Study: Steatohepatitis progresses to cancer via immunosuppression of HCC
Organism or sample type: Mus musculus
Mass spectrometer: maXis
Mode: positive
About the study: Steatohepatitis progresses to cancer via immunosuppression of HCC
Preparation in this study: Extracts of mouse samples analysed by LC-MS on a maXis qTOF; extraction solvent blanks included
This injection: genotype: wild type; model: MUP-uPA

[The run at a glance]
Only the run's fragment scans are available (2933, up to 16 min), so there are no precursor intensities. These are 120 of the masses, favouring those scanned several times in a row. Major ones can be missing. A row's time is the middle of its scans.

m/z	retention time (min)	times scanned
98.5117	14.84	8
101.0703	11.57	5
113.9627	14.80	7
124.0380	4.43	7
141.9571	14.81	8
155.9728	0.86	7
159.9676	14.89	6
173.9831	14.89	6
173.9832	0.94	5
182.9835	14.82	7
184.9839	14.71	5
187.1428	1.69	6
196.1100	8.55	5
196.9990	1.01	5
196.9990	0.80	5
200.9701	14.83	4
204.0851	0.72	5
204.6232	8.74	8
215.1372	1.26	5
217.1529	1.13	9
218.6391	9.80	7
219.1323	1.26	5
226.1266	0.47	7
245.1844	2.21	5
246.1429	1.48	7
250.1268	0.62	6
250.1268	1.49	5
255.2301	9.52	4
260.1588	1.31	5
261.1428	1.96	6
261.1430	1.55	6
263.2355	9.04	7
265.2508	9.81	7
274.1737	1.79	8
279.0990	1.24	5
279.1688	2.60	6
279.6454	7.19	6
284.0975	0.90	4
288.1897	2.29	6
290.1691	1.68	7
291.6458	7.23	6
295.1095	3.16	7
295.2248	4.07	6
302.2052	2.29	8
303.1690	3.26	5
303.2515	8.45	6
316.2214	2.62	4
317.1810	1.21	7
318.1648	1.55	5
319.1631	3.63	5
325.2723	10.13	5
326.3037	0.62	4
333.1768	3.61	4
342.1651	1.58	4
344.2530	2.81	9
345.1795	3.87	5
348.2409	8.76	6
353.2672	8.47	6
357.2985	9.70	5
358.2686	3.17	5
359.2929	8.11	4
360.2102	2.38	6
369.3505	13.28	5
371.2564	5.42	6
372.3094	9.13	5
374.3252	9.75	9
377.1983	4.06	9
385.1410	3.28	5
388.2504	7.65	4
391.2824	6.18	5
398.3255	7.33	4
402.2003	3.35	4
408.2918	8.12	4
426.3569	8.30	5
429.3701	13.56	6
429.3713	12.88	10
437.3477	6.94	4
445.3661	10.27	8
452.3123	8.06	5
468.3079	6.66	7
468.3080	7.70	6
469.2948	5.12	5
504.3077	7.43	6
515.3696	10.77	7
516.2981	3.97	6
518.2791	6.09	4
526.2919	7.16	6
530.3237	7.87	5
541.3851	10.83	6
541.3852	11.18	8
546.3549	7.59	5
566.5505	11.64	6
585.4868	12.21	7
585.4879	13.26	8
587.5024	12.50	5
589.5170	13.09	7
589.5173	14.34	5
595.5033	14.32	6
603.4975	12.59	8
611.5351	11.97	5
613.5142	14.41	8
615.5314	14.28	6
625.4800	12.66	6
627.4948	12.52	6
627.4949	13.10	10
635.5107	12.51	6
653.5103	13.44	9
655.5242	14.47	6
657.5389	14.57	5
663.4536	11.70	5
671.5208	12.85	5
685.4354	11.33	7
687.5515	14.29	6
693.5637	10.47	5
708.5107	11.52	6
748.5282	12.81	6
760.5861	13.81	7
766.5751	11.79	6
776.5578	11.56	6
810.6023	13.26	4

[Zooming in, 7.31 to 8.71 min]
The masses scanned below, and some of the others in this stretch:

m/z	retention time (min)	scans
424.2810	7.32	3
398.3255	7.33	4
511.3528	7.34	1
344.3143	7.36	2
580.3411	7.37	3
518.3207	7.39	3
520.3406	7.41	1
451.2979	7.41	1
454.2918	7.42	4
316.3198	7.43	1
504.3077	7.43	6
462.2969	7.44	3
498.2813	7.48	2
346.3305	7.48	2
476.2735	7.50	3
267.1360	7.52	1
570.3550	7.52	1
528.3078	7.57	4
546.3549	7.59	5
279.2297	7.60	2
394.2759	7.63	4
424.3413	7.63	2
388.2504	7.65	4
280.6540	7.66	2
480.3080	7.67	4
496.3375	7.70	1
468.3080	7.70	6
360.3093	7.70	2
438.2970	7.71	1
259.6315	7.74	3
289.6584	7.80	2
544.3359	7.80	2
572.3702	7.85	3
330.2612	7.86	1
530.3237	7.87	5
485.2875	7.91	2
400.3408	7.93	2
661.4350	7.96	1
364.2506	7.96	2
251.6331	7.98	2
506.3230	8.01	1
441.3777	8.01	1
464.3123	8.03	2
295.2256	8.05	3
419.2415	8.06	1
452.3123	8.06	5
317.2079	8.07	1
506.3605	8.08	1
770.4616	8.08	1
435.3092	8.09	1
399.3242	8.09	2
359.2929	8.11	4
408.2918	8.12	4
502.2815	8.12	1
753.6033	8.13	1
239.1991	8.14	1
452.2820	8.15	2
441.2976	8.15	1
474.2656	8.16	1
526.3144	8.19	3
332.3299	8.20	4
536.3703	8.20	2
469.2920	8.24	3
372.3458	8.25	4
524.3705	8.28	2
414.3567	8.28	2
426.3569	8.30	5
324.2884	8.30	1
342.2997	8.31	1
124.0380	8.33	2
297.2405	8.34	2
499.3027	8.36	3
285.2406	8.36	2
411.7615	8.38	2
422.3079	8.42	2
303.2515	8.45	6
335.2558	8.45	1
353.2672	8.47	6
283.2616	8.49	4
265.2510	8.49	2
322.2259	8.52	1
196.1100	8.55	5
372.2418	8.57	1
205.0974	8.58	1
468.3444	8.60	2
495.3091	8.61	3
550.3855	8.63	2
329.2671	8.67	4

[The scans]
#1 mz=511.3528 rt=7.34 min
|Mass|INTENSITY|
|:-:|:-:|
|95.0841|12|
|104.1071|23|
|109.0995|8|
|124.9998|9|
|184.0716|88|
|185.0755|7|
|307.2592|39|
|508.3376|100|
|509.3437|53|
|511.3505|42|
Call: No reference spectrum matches. No formula scored well. Small ions: 104.1071 C5H14NO+.

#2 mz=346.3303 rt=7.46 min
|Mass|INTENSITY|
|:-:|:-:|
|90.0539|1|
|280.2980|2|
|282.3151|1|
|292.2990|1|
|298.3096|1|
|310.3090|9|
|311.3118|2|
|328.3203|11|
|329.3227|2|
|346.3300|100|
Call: Ion C20H44NO3+, likely [M+H]+ of C20H43NO3; structure open. Confidence 0.99.
Peaks:
90.0539: C3H8NO2+
280.2980: C19H38N+
282.3151: C19H40N+ loss of CH2O2 + H2O
292.2990: C20H38N+ loss of 3 H2O
298.3096: C19H40NO+ loss of CH4O2
310.3090: C20H40NO+ loss of 2 H2O
328.3203: C20H42NO2+ loss of H2O
346.3300: C20H44NO3+ precursor

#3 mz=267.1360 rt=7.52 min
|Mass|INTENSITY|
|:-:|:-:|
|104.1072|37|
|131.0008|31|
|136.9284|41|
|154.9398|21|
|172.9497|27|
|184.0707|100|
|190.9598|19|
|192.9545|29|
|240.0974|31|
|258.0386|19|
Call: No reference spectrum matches. No formula scored well. Small ions: 104.1072 C5H14NO+.

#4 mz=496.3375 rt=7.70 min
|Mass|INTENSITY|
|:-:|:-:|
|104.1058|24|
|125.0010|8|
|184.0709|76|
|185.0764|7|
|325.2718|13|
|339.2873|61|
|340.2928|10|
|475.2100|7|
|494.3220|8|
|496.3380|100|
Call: Level 3: LPC 16:0 | C24H50NO7P | [M+H]+.
Peaks:
104.1058: C5H14NO+
184.0709: C5H15NO4P+
325.2718: C20H37O3+
339.2873: C21H39O3+
496.3380: C24H51NO7P+ precursor

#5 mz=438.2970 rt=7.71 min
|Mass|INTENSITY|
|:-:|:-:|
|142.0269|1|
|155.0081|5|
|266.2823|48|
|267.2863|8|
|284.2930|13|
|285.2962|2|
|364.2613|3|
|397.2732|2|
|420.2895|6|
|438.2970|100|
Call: C21H44NO6P, [M+H]+: LPE O-16:1 or an isomer (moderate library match).
Peaks:
155.0081: C3H8O5P+
266.2823: C18H36N+
284.2930: C18H38NO+
364.2613: C18H39NO4P+ loss of C3H6O2
438.2970: C21H45NO6P+ precursor

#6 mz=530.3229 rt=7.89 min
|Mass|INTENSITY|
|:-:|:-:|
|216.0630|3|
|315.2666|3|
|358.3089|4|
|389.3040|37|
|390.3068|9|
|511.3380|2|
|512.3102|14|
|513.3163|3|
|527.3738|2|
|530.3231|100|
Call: Fragments are those of a lysophosphatidylethanolamine. Mass fits LPE 22:4, C27H48NO7P, as [M+H]+.
Peaks:
315.2666: C22H35O+
358.3089: C24H40NO+
389.3040: C25H41O3+
512.3102: C27H47NO6P+ loss of H2O
530.3231: C27H49NO7P+ precursor

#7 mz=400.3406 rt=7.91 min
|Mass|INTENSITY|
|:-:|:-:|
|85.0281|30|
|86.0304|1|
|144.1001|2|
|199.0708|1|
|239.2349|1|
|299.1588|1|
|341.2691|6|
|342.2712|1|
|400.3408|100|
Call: CAR 16:0, C23H45NO4, [M+H]+; acylcarnitine by its class-specific fragments.
Peaks:
85.0281: C4H5O2+
144.1001: C7H14NO2+
239.2349: C16H31O+
341.2691: C20H37O4+ loss of C3H9N
400.3408: C23H46NO4+ precursor

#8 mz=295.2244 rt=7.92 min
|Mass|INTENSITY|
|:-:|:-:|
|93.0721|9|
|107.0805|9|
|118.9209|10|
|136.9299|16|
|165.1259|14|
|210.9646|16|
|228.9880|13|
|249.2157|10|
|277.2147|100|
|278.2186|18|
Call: Ion C18H31O3+, likely [M+H]+ of C18H30O3; structure open. Confidence 0.83.
Peaks:
165.1259: C11H17O+
277.2147: C18H29O2+ loss of H2O

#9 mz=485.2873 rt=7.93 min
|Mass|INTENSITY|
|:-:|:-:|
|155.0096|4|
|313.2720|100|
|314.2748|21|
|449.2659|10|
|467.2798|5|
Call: C22H45O9P, seen as [M+H]+: LPG 16:0. The spectrum gives chain length, not branching or attachment site.
Peaks:
155.0096: C3H8O5P+
313.2720: C19H37O3+
449.2659: C22H42O7P+ loss of 2 H2O

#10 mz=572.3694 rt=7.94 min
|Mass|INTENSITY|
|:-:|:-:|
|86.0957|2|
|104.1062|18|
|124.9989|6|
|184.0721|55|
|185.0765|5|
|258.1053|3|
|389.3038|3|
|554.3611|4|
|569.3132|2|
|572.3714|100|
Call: [M+H]+ of LPC 22:4, C30H54NO7P (rule-based lipid annotation).
Peaks:
104.1062: C5H14NO+
124.9989: C2H6O4P+
184.0721: C5H15NO4P+
389.3038: C25H41O3+
554.3611: C30H53NO6P+ loss of H2O
572.3714: C30H55NO7P+ precursor

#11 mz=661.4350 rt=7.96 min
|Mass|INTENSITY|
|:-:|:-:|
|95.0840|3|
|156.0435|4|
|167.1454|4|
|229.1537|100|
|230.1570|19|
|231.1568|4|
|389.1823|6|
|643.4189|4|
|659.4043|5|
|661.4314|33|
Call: Tentative composition C36H61N4O5S+. A better scan would help confirm this. Confidence 0.73.
Peaks:
229.1537: C11H21N2O3+
661.4314: C36H61N4O5S+ precursor

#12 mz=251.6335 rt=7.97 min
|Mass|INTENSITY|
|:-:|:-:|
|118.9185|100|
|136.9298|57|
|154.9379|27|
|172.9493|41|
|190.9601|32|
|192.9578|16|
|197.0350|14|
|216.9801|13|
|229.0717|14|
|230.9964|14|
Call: Reads as inorganic or metal-containing ion. A better scan would help confirm this. Confidence 0.73.

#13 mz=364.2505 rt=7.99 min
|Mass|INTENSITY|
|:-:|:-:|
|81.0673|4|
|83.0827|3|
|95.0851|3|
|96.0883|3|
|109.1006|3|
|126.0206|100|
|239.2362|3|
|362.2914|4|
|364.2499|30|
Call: Tentatively Tau-C16:0, CCCCCCCCCCCCCCCC(=O)NCCS(=O)(=O)O or a related isomer (C18H37NO4S, [M+H]+). Confidence 0.64.
Peaks:
126.0206: C2H8NO3S+
364.2499: C18H38NO4S+ precursor

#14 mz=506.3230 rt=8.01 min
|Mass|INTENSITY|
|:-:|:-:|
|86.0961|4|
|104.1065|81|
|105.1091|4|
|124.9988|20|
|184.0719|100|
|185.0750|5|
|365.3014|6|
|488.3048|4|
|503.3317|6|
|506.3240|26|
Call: Composition C25H49NO7P+; not identified further. Confidence 1.00.
Peaks:
86.0961: C5H12N+
104.1065: C5H14NO+
124.9988: C2H6O4P+
184.0719: C5H15NO4P+
365.3014: C23H41O3+
506.3240: C25H49NO7P+ precursor

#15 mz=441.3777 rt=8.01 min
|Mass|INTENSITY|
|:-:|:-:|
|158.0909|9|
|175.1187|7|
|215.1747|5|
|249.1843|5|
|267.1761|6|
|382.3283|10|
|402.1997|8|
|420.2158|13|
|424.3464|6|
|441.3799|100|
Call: Composition C24H49N4O3+; not identified further. A better scan would help confirm this.

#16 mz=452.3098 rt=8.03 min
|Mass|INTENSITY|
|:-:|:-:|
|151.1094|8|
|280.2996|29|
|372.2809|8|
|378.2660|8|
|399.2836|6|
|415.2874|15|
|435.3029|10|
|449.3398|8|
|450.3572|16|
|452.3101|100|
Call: Tentative composition C22H47NO6P+. A better scan would help confirm this.

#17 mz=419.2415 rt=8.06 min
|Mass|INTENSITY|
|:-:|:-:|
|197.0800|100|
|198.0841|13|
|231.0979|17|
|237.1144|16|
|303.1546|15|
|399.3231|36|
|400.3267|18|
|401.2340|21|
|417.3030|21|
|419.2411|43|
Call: Tentative composition C24H35O6+. Confidence 0.56.
Candidates for C24H34O6 [M+H]+, with the chance of each:
CJ-13, COc1cc(OC)c2c(c1)C(CCCCCCC1CCC3(CCC(C)O3)O1)OC2=O (14%)
something else (86%)
Peaks:
197.0800: C10H13O4+
231.0979: C14H15O3+
303.1546: C18H23O4+
419.2411: C24H35O6+ precursor

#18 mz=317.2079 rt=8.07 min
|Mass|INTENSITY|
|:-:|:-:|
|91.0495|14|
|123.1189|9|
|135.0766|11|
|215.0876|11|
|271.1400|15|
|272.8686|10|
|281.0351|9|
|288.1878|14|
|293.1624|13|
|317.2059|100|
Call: Elutes with scan 8, and together they fit one molecule, C18H30O3, as [M+H]+ there and [M+Na]+ here. Going by this scan only: Tentative composition C20H29O3+. A better scan would help confirm this.

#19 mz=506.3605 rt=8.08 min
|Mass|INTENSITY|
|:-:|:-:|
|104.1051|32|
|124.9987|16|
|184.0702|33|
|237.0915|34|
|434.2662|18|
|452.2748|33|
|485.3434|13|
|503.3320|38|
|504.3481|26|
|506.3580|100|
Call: Composition C26H53NO6P+; not identified further. A better scan would help confirm this.

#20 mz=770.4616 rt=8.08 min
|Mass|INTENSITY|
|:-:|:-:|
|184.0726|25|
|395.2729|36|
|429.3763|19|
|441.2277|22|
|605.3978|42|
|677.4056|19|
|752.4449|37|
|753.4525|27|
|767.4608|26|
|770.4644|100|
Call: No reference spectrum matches. No formula scored well. Mass differences fit H2O to 752.4449.

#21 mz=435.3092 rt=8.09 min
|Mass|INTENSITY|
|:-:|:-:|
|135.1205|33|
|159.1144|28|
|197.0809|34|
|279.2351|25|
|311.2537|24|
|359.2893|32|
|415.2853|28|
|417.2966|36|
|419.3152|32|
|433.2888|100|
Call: Tentative composition C26H43O5+.

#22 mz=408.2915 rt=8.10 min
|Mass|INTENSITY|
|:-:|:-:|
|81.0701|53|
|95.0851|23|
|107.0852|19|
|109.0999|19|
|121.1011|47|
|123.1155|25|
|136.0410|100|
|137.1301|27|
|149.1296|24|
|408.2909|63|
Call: Ion C24H42NO2S+, likely [M+H]+ of C24H41NO2S; structure open. Confidence 0.95. Likely class: Prenol lipids.
Candidates for C24H41NO2S [M+H]+, with the chance of each:
COC(=O)C(N)CSCC=C(C)CCC=C(C)CCC=C(C)CCC=C(C)C (33%)
COC(=O)C(CS)NCC=C(C)CCC=C(C)CCC=C(C)CCC=C(C)C (5%)
COC(=O)C(N)CSC(C=C(C)CCC=C(C)C)CC=C(C)CCC=C(C)C (3%)
something else (59%)
Peaks:
81.0701: C6H9+
95.0851: C7H11+
107.0852: C8H11+
109.0999: C8H13+
121.1011: C9H13+
123.1155: C9H15+
136.0410: C4H10NO2S+
137.1301: C10H17+
408.2909: C24H42NO2S+ precursor

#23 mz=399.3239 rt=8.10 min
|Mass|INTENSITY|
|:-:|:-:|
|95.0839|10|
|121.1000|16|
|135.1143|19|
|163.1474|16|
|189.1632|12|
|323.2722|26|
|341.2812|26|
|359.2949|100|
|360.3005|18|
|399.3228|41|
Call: Tentative composition C27H43O2+. Confidence 0.59.
Peaks:
95.0839: C7H11+
121.1000: C9H13+
135.1143: C10H15+
163.1474: C12H19+
189.1632: C14H21+
323.2722: C24H35+ loss of C3H8O2
341.2812: C24H37O+ loss of C3H6O
359.2949: C24H39O2+ loss of C3H4
399.3228: C27H43O2+ precursor

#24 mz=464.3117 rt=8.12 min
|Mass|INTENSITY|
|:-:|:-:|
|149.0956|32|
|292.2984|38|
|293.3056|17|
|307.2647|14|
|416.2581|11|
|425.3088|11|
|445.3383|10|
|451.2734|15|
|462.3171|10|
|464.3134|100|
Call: Tentative composition C23H47NO6P+. A better scan would help confirm this.

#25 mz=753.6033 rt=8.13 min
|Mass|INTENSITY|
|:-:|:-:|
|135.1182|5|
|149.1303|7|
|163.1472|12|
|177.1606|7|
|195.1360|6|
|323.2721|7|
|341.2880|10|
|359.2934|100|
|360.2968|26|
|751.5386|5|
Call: Composition C48H81O6+; not identified further. Confidence 1.00.
Peaks:
149.1303: C11H17+
163.1472: C12H19+
195.1360: C12H19O2+
323.2721: C24H35+
359.2934: C24H39O2+

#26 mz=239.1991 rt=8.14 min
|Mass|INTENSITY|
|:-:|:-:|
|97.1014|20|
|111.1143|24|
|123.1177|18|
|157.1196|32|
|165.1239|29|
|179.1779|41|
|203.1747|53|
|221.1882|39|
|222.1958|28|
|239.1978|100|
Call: Tentative composition C15H27O2+.

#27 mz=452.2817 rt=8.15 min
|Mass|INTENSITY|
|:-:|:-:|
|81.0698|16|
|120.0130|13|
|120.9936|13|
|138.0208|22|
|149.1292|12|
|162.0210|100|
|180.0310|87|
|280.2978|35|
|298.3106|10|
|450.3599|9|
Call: [M+H]+ of C25H41NO4S; best candidate, uncertain: CC(=O)NC(CS(=O)CC=C(C)CCC=C(C)CCC=C(C)CCC=C(C)C)C(=O)O. Confidence 0.53.
Candidates for C25H41NO4S [M+H]+, with the chance of each:
CC(=O)NC(CS(=O)CC=C(C)CCC=C(C)CCC=C(C)CCC=C(C)C)C(=O)O (53%)
something else (47%)
Peaks:
81.0698: C6H9+
120.9936: C3H5O3S+
138.0208: C3H8NO3S+
162.0210: C5H8NO3S+
180.0310: C5H10NO4S+
280.2978: C19H38N+

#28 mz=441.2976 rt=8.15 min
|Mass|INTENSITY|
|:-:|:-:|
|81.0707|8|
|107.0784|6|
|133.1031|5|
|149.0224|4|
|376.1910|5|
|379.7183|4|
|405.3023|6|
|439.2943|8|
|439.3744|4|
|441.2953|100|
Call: Tentative composition C26H42NaO4+. This ion alone may not settle the call.

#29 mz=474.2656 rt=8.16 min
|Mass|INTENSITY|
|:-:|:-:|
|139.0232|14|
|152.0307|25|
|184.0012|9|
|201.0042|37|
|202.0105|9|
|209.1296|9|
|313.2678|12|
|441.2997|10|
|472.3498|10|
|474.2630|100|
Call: Elutes with scan 27, and the two masses fit one molecule, C25H41NO4S, as [M+H]+ there and [M+Na]+ here. So this ion is probably C25H41NNaO4S+.

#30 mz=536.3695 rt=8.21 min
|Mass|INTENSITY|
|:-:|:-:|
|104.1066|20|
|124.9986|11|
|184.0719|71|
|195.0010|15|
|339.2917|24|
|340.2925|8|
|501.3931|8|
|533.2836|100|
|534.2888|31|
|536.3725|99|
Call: LPC 19:1, C27H54NO7P, [M+H]+; lysophosphatidylcholine by its class-specific fragments.
Peaks:
104.1066: C5H14NO+
124.9986: C2H6O4P+
184.0719: C5H15NO4P+
536.3725: C27H55NO7P+ precursor

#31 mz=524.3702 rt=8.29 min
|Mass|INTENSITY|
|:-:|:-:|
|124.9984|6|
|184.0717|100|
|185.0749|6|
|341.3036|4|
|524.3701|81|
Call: Composition C26H55NO7P+; not identified further. Confidence 1.00. Likely class: Glycerophospholipids.
Peaks:
124.9984: C2H6O4P+
184.0717: C5H15NO4P+
524.3701: C26H55NO7P+ precursor

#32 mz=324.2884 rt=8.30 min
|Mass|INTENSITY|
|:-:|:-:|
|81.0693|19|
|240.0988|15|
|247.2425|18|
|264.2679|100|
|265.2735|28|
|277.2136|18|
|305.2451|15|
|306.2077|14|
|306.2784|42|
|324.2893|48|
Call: Composition C20H38NO2+; not identified further. Confidence 0.99.
Peaks:
81.0693: C6H9+
247.2425: C18H31+ loss of C2H7NO2
264.2679: C18H34N+ loss of C2H4O2
306.2784: C20H36NO+ loss of H2O
324.2893: C20H38NO2+ precursor

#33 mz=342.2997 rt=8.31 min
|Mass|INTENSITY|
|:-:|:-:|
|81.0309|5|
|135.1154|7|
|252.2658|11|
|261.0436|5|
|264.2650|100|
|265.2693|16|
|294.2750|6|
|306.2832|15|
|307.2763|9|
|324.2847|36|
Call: A weak lead: Cer 20:1;O2, C20H39NO3, [M+H]+. Confidence 0.66.
Peaks:
135.1154: C10H15+
252.2658: C17H34N+ loss of C3H6O3
264.2650: C18H34N+ loss of C2H6O3
294.2750: C19H36NO+ loss of CH4O2
324.2847: C20H38NO2+ loss of H2O

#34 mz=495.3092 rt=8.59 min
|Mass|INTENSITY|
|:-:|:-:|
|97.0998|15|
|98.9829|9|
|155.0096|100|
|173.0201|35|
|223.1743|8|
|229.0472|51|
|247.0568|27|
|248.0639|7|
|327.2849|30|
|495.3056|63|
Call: A weak lead: LPG O-18:2, C24H47O8P, [M+H]+. Confidence 0.69.
Peaks:
97.0998: C7H13+
98.9829: H4O4P+
155.0096: C3H8O5P+
173.0201: C3H10O6P+
327.2849: C20H39O3+
495.3056: C24H48O8P+ precursor

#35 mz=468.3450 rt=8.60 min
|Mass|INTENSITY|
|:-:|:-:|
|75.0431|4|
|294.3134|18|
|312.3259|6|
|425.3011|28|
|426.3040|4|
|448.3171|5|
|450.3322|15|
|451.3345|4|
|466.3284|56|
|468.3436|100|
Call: Composition C23H51NO6P+; not identified further. Confidence 1.00.
Peaks:
75.0431: C3H7O2+
294.3134: C20H40N+
312.3259: C20H42NO+
425.3011: C21H46O6P+ loss of C2H5N
450.3322: C23H49NO5P+ loss of H2O
468.3436: C23H51NO6P+ precursor

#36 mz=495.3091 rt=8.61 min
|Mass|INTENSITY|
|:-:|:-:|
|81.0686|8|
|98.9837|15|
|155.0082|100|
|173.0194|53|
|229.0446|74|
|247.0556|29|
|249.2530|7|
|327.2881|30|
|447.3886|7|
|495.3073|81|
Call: Probably LPG O-18:2, C24H47O8P, as [M+H]+. Confidence 0.71.
Peaks:
81.0686: C6H9+
98.9837: H4O4P+
155.0082: C3H8O5P+
173.0194: C3H10O6P+
229.0446: C6H14O7P+
247.0556: C6H16O8P+
327.2881: C20H39O3+
495.3073: C24H48O8P+ precursor

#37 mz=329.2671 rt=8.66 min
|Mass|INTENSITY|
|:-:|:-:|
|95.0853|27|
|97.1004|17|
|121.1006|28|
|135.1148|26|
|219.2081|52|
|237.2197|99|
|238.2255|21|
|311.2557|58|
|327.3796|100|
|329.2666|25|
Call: Composition C19H37O4+; not identified further. Confidence 1.00.
Peaks:
95.0853: C7H11+
97.1004: C7H13+
121.1006: C9H13+
135.1148: C10H15+
219.2081: C16H27+
237.2197: C16H29O+ loss of C3H8O3
311.2557: C19H35O3+ loss of H2O
329.2666: C19H37O4+ precursor

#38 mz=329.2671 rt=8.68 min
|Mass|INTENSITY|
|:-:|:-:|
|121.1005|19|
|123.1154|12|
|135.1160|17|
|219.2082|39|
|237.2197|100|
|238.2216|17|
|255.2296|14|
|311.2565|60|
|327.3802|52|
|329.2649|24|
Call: Probably MG 16:1, C19H36O4, as [M+H]+. Confidence 0.78.
Peaks:
121.1005: C9H13+
123.1154: C9H15+
135.1160: C10H15+
219.2082: C16H27+
237.2197: C16H29O+ loss of C3H8O3
255.2296: C16H31O2+ loss of C3H6O2
311.2565: C19H35O3+ loss of H2O
329.2649: C19H37O4+ precursor

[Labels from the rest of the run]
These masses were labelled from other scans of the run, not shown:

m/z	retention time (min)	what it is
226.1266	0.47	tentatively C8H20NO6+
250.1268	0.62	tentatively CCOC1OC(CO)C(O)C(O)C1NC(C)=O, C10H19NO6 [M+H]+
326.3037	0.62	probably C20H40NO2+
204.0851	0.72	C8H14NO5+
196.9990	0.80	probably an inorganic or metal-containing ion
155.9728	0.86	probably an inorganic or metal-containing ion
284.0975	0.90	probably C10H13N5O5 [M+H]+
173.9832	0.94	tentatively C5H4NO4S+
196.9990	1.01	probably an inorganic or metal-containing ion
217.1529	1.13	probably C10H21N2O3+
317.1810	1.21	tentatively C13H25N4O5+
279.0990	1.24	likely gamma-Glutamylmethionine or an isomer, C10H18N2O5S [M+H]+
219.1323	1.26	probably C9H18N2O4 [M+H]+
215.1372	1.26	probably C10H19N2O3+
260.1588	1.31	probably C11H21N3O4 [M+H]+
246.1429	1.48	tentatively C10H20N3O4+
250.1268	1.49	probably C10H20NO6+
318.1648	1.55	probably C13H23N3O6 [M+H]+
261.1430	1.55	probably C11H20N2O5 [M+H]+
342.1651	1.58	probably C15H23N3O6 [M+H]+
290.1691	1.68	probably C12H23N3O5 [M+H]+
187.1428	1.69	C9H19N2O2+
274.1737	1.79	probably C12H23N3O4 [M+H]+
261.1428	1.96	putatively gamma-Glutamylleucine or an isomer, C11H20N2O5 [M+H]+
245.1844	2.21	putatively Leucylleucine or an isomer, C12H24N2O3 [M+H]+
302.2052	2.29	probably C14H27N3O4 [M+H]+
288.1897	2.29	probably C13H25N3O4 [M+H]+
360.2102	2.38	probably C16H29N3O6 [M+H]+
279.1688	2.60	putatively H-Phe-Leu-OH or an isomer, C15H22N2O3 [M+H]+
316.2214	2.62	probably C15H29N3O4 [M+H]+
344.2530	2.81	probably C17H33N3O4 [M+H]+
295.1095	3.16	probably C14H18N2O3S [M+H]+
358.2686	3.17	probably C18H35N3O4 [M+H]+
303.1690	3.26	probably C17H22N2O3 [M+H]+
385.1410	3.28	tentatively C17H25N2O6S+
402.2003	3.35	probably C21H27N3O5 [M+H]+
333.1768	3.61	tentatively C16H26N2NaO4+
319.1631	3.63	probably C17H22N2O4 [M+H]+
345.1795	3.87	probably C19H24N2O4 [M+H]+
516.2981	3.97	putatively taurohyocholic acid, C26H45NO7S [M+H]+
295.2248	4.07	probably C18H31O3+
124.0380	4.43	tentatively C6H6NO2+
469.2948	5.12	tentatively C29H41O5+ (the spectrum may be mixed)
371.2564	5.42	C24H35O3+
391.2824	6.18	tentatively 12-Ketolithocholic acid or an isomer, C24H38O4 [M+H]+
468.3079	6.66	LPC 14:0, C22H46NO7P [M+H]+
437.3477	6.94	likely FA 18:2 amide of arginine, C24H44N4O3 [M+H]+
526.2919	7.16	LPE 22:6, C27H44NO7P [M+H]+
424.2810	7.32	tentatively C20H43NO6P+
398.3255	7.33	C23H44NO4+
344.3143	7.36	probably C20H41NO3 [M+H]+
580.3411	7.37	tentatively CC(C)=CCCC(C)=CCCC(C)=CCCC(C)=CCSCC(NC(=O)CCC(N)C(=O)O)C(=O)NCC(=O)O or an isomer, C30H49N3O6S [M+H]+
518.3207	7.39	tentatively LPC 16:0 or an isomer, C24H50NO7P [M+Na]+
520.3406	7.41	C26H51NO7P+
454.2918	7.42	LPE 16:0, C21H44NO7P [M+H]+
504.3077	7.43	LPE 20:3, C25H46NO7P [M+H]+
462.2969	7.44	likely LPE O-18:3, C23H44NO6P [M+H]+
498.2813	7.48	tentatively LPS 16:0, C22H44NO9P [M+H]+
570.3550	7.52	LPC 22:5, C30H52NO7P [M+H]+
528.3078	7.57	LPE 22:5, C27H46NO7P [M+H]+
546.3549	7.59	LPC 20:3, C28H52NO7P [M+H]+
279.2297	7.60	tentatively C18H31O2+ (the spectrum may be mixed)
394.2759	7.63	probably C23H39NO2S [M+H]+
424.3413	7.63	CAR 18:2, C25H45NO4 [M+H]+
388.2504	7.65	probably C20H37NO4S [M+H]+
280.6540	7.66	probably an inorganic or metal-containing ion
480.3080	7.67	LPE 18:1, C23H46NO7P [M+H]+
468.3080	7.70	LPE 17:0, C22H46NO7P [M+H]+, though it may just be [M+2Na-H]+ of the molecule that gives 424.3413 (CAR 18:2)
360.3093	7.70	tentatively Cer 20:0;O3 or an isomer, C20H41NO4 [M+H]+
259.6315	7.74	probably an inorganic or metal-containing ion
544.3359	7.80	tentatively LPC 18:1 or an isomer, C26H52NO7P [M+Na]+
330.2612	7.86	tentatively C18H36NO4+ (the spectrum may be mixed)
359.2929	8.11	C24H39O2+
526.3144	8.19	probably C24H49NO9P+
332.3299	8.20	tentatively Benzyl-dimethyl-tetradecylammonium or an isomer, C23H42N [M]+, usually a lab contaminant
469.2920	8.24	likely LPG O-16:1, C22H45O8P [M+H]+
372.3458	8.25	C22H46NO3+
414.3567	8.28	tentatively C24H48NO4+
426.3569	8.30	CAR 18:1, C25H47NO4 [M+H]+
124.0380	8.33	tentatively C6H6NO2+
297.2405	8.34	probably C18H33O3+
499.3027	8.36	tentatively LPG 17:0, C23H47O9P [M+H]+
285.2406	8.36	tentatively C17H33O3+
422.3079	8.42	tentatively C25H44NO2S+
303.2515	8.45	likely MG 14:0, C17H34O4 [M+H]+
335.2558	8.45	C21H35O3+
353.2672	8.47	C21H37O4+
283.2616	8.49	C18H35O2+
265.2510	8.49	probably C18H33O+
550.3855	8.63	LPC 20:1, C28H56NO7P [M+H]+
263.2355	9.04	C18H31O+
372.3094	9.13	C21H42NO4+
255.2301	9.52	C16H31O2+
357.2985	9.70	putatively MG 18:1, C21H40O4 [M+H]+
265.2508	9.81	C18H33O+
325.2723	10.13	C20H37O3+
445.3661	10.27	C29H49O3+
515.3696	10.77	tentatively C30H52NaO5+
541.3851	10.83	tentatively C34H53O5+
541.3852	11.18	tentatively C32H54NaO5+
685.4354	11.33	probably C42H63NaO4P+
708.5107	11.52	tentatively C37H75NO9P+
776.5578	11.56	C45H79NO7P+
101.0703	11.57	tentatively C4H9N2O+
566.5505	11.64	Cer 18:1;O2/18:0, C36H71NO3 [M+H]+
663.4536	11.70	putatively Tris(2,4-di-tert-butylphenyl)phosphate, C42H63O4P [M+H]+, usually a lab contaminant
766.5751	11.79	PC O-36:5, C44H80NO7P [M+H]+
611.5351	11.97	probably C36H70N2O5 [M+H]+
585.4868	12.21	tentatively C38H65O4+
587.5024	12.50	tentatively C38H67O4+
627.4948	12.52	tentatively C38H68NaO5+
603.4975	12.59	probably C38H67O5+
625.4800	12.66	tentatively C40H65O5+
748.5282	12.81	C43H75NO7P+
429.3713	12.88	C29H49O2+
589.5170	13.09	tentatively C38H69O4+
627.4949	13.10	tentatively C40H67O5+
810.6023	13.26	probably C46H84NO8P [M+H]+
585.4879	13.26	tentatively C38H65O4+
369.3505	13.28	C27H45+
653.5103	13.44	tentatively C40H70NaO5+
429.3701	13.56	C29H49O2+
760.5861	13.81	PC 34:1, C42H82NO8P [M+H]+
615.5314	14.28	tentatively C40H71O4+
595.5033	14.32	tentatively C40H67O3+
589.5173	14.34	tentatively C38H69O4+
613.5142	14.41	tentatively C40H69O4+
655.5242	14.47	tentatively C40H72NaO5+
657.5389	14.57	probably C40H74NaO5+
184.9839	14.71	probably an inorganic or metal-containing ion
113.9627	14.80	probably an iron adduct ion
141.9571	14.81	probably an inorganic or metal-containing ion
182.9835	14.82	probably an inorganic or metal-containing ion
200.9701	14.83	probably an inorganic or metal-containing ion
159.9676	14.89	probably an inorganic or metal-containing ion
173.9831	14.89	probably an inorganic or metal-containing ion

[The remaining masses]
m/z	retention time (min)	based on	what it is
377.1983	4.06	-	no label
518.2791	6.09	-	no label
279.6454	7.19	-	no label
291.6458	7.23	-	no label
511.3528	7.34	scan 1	no label
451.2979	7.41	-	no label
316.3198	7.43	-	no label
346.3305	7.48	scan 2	probably C20H43NO3 [M+H]+
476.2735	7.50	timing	probably [M+Na]+ of the molecule that gives 454.2918 (LPE 16:0)
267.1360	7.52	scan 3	no label
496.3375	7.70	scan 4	LPC 16:0, C24H50NO7P [M+H]+
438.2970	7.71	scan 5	tentatively LPE O-16:1 or an isomer, C21H44NO6P [M+H]+
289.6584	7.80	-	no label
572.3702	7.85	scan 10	LPC 22:4, C30H54NO7P [M+H]+
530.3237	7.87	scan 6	LPE 22:4, C27H48NO7P [M+H]+
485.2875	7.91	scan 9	putatively LPG 16:0, C22H45O9P [M+H]+
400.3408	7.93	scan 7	CAR 16:0, C23H45NO4 [M+H]+
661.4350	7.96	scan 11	tentatively C36H61N4O5S+
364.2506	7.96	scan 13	tentatively Tau-C16:0 or an isomer, C18H37NO4S [M+H]+
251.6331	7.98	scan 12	probably an inorganic or metal-containing ion
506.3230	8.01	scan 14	C25H49NO7P+
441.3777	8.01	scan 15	probably C24H49N4O3+
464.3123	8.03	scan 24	tentatively C23H47NO6P+
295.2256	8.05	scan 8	probably C18H30O3 [M+H]+
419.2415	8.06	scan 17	tentatively C24H35O6+
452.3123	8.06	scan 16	tentatively C22H47NO6P+
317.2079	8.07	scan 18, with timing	tentatively C20H29O3+, though it may just be [M+Na]+ of the molecule that gives 295.2256 (C18H30O3)
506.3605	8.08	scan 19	probably C26H53NO6P+
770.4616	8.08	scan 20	no label
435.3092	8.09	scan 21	tentatively C26H43O5+
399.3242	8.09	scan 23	tentatively C27H43O2+
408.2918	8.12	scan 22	probably C24H41NO2S [M+H]+
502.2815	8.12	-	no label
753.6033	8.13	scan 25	C48H81O6+
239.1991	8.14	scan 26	tentatively C15H27O2+
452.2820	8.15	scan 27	tentatively CC(=O)NC(CS(=O)CC=C(C)CCC=C(C)CCC=C(C)CCC=C(C)C)C(=O)O, C25H41NO4S [M+H]+
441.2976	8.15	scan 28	tentatively C26H42NaO4+
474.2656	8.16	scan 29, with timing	probably [M+Na]+ of the molecule that gives 452.2820 (C25H41NO4S)
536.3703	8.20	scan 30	LPC 19:1, C27H54NO7P [M+H]+
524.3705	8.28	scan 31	C26H55NO7P+
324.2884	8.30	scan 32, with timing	probably [M+H-H2O]+ of the molecule that gives 342.2997 (tentatively Cer 20:1;O2)
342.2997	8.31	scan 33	tentatively Cer 20:1;O2, C20H39NO3 [M+H]+
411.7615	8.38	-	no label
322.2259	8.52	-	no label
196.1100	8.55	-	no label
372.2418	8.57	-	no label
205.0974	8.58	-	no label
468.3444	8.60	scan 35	C23H51NO6P+
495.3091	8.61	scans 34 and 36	likely LPG O-18:2, C24H47O8P [M+H]+
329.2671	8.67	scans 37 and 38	likely MG 16:1, C19H36O4 [M+H]+
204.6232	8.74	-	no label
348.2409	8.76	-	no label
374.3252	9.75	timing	probably [M+NH4]+ of the molecule that gives 357.2985 (putatively MG 18:1)
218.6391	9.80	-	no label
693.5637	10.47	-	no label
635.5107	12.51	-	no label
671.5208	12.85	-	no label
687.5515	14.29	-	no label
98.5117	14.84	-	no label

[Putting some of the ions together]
- At 7.42 min, 2 masses probably come from one molecule, LPE 16:0 (C21H44NO7P): 454.2918 [M+H]+ and 476.2735 [M+Na]+.
- At 8.15 min, 2 masses probably come from one molecule, tentatively CC(=O)NC(CS(=O)CC=C(C)CCC=C(C)CCC=C(C)CCC=C(C)C)C(=O)O (C25H41NO4S): 452.2820 [M+H]+ and 474.2656 [M+Na]+.
- At 8.31 min, 2 masses probably come from one molecule, tentatively Cer 20:1;O2 (C20H39NO3): 342.2997 [M+H]+ and 324.2884 [M+H-H2O]+.
- At 9.70 min, 2 masses probably come from one molecule, putatively MG 18:1 (C21H40O4): 357.2985 [M+H]+ and 374.3252 [M+NH4]+.